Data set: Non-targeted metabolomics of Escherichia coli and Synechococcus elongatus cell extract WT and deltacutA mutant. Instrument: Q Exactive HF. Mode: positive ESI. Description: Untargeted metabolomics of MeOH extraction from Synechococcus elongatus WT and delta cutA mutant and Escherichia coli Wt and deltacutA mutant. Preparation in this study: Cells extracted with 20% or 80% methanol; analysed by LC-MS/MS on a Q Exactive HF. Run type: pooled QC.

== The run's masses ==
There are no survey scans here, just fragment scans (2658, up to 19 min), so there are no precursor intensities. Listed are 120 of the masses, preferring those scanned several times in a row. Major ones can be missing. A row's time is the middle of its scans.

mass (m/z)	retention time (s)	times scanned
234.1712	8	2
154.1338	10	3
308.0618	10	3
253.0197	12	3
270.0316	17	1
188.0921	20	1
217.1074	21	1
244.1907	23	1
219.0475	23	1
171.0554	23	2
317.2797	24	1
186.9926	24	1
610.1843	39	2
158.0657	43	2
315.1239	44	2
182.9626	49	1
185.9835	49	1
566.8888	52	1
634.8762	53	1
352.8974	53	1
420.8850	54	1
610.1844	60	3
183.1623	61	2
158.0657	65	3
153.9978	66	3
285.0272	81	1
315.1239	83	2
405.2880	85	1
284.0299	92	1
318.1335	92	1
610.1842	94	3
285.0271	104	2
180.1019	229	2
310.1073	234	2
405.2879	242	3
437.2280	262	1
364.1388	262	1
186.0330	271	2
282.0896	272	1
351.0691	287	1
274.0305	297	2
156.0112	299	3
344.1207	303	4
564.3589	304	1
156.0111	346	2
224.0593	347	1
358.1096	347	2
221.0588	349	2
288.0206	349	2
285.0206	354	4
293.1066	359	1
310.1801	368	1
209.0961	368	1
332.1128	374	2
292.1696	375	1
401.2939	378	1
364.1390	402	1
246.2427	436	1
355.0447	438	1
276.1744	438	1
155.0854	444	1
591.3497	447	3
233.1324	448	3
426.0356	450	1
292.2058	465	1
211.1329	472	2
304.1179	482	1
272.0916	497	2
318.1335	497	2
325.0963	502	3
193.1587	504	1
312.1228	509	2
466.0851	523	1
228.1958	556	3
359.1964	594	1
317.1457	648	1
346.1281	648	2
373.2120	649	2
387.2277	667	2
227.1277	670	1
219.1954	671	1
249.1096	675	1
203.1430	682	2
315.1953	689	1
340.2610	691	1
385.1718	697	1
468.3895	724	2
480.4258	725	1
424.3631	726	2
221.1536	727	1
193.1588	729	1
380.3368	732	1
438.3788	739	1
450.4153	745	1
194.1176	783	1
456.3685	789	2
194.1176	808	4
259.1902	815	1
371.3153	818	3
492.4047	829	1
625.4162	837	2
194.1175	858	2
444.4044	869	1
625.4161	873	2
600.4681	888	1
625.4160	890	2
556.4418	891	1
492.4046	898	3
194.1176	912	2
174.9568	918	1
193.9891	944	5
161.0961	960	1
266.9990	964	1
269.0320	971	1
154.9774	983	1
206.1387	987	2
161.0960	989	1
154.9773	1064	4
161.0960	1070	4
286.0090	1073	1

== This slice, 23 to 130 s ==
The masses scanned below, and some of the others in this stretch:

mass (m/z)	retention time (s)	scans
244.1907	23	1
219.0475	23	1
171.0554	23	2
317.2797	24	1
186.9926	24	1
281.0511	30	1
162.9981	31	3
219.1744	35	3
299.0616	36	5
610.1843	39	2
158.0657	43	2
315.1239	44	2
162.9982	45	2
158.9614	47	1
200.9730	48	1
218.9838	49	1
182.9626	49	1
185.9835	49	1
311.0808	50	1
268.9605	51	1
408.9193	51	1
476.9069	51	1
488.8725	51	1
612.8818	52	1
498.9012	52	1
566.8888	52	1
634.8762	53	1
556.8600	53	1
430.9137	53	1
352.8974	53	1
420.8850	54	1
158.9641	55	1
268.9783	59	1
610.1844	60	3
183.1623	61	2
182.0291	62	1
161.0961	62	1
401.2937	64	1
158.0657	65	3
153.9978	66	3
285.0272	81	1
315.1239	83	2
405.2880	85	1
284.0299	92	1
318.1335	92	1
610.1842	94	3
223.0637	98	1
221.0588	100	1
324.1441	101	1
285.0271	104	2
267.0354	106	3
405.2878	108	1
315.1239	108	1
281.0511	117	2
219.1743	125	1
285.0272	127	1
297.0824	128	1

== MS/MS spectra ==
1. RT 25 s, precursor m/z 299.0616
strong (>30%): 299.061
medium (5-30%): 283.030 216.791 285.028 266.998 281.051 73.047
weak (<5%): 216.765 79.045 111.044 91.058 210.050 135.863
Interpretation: Precursor loses H2O to 281.051. Formula: undetermined. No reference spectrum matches.

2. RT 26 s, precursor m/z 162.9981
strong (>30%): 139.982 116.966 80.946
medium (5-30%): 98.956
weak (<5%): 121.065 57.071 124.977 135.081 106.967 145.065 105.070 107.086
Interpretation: Reads as inorganic or metal-containing ion. Confidence 0.80.

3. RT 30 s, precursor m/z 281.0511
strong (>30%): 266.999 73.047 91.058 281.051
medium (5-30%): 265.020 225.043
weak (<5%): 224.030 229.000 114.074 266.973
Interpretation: Reads as siloxane background ion. Confidence 0.95.

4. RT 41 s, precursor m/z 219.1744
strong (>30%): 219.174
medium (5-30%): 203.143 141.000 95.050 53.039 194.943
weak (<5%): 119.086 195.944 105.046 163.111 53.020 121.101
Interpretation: Likely formula C15H22O ([M+H]+, ion C15H23O+). Confidence 0.86.
Peaks: 53.039 C4H5+; 95.050 C6H7O+; 119.086 C9H11+; 121.101 C9H13+ loss of C6H10O; 203.143 C14H19O+ loss of CH4; 219.174 precursor

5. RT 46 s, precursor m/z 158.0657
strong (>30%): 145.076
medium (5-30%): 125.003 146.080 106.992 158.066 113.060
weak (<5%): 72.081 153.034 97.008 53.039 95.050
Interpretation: Formula: undetermined. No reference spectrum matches.

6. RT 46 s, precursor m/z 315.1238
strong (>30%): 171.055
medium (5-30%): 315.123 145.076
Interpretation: Likely formula C19H14N4O ([M+H]+, ion C19H15N4O+). Confidence 0.84.
Peaks: 145.076 C9H9N2+; 171.055 C10H7N2O+; 315.123 precursor
Ranked candidates for C19H14N4O [M+H]+: 1,3-di(quinolin-6-yl)urea, O=C(Nc1ccc2ncccc2c1)Nc1ccc2ncccc2c1 22%; 1,3-bis(1,8-naphthyridin-2-yl)propan-2-one, O=C(Cc1ccc2cccnc2n1)Cc1ccc2cccnc2n1 3%; something else 75%

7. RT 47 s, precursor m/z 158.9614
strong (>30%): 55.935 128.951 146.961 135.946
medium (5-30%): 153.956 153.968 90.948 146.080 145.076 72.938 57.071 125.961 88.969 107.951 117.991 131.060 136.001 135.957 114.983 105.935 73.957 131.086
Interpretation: Reads as salt cluster ion. Confidence 0.80.

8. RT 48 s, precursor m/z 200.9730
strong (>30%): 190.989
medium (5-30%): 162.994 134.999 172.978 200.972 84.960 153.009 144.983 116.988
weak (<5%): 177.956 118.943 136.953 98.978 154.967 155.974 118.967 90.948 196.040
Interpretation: Likely calcium adduct ion: CaC8H3NO3+. Confidence 0.93.

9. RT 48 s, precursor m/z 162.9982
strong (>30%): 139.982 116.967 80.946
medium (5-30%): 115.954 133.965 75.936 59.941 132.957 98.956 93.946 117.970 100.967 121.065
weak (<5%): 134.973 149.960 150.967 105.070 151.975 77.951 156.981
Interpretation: Reads as inorganic or metal-containing ion. Confidence 0.80.

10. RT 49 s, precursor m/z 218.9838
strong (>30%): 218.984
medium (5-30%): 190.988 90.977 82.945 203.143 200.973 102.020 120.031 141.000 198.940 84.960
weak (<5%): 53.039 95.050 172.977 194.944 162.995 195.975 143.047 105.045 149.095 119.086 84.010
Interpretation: Reads as inorganic or metal-containing ion. This scan alone may not settle the call. Confidence 0.78.

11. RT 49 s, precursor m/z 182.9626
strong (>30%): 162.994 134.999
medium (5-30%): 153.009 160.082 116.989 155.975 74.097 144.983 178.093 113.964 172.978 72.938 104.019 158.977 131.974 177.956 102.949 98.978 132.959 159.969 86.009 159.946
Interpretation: Reads as inorganic or metal-containing ion. Confidence 0.80.

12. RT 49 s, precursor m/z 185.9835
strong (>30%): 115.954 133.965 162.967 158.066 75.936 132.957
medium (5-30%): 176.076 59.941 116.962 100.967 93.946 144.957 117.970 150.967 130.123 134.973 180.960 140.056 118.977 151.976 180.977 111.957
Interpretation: Reads as inorganic or metal-containing ion. Confidence 0.80.

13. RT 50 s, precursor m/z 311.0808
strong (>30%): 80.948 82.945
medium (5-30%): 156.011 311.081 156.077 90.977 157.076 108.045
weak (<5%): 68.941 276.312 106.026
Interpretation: Composition C12H15N4O4S+; not identified further. This scan alone may not settle the call. Some main peaks are unassigned, so the spectrum may be mixed.

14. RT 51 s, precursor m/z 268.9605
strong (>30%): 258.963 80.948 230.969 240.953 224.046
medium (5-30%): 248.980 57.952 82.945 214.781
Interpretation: Reads as inorganic or metal-containing ion. Confidence 0.80.

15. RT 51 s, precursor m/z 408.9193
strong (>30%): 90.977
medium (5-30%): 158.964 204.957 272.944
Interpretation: Reads as inorganic or metal-containing ion. Confidence 0.80.

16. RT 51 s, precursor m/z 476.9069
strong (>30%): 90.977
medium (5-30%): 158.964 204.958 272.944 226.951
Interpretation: Reads as inorganic or metal-containing ion. Confidence 0.80.

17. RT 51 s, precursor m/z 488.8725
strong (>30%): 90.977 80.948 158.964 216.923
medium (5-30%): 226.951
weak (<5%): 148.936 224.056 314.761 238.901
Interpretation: Reads as inorganic or metal-containing ion. Confidence 0.80.

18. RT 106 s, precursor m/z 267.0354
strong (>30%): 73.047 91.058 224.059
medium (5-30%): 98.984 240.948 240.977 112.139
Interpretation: Reads as siloxane background ion. Confidence 0.95.

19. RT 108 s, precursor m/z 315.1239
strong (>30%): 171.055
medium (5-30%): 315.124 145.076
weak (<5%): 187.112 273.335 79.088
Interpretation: Likely formula C19H14N4O ([M+H]+, ion C19H15N4O+). Confidence 0.89.
Peaks: 145.076 C9H9N2+; 171.055 C10H7N2O+; 315.124 precursor
Ranked candidates for C19H14N4O [M+H]+: 1,3-di(quinolin-6-yl)urea, O=C(Nc1ccc2ncccc2c1)Nc1ccc2ncccc2c1 27%; 1,3-di(quinolin-8-yl)urea, O=C(Nc1cccc2cccnc12)Nc1cccc2cccnc12 7%; 1,3-di(isoquinolin-5-yl)urea, O=C(Nc1cccc2cnccc12)Nc1cccc2cnccc12 4%; 1,3-di(quinolin-5-yl)urea, O=C(Nc1cccc2ncccc12)Nc1cccc2ncccc12 3%; something else 59%

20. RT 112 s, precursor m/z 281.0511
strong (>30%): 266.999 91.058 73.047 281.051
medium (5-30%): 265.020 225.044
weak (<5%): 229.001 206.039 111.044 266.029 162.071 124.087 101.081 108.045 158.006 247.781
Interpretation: Reads as siloxane background ion. Confidence 0.95.

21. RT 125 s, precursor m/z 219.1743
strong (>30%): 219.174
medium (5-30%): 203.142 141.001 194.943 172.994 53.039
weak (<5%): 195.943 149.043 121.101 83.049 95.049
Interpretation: Ion formula probably C15H23O+. Confidence 0.85.
Peaks: 53.039 C4H5+; 83.049 C5H7O+; 95.049 C6H7O+; 121.101 C9H13+ loss of C6H10O; 203.142 C14H19O+ loss of CH4; 219.174 precursor
Ranked candidates for C15H22O [M+H]+: Curlone, C=C1C=CC(C(C)CC(=O)C=C(C)C)CC1 10%; Turmerone, CC(C)=CC(=O)CC(C)C1=CCC(C)=CC1 3%; something else 87%

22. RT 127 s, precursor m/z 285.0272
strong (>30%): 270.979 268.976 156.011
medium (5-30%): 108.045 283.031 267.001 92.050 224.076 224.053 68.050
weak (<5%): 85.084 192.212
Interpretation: Reads as inorganic or metal-containing ion. Confidence 0.80.

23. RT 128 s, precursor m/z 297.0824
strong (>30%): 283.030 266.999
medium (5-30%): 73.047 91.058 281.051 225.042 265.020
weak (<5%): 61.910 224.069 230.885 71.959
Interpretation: Likely iron adduct ion: FeC10H25O4S+. Confidence 0.68.

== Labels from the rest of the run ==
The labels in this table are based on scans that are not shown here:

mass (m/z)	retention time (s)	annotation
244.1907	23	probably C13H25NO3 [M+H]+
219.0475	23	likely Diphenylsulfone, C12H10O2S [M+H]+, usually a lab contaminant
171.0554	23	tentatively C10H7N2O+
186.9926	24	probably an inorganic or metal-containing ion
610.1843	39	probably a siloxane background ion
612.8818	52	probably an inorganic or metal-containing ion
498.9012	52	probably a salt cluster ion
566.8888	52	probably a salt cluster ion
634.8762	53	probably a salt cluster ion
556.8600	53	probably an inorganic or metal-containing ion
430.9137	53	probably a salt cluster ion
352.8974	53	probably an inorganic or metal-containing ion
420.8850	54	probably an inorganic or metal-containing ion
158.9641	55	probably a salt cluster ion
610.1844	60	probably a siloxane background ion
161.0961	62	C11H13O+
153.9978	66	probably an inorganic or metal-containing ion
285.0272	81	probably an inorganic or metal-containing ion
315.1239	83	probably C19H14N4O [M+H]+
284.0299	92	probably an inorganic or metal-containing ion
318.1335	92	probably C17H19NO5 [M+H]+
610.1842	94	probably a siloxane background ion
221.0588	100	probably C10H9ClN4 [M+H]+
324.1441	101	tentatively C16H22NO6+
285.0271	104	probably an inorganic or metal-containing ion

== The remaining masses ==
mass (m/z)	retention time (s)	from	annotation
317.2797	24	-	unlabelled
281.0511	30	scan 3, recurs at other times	probably a siloxane background ion (perhaps background, or a peak's tail)
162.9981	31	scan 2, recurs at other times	probably an inorganic or metal-containing ion (perhaps background, or a peak's tail)
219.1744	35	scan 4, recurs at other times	probably C15H22O [M+H]+ (perhaps background, or a peak's tail)
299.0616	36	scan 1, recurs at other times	unlabelled (perhaps background, or a peak's tail)
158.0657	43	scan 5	unlabelled
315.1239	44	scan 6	probably C19H14N4O [M+H]+
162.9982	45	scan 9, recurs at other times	probably an inorganic or metal-containing ion (perhaps background, or a peak's tail)
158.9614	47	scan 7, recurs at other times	probably a salt cluster ion (perhaps background, or a peak's tail)
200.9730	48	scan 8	probably a calcium adduct ion
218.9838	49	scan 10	probably an inorganic or metal-containing ion
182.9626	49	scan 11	probably an inorganic or metal-containing ion
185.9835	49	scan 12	probably an inorganic or metal-containing ion
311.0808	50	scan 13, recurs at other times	probably C12H15N4O4S+ (the spectrum may be mixed) (perhaps background, or a peak's tail)
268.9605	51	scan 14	probably an inorganic or metal-containing ion
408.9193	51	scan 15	probably an inorganic or metal-containing ion
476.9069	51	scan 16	probably an inorganic or metal-containing ion
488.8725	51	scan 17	probably an inorganic or metal-containing ion
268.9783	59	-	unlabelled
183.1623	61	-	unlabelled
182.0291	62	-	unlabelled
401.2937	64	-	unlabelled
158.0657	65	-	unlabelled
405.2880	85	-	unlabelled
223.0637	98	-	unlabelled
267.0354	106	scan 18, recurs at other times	probably a siloxane background ion (perhaps background, or a peak's tail)
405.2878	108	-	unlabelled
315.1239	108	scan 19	probably C19H14N4O [M+H]+
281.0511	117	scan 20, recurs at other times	probably a siloxane background ion (perhaps background, or a peak's tail)
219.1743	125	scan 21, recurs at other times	tentatively C15H23O+ (perhaps background, or a peak's tail)
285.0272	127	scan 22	probably an inorganic or metal-containing ion
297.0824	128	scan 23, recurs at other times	probably an iron adduct ion (perhaps background, or a peak's tail)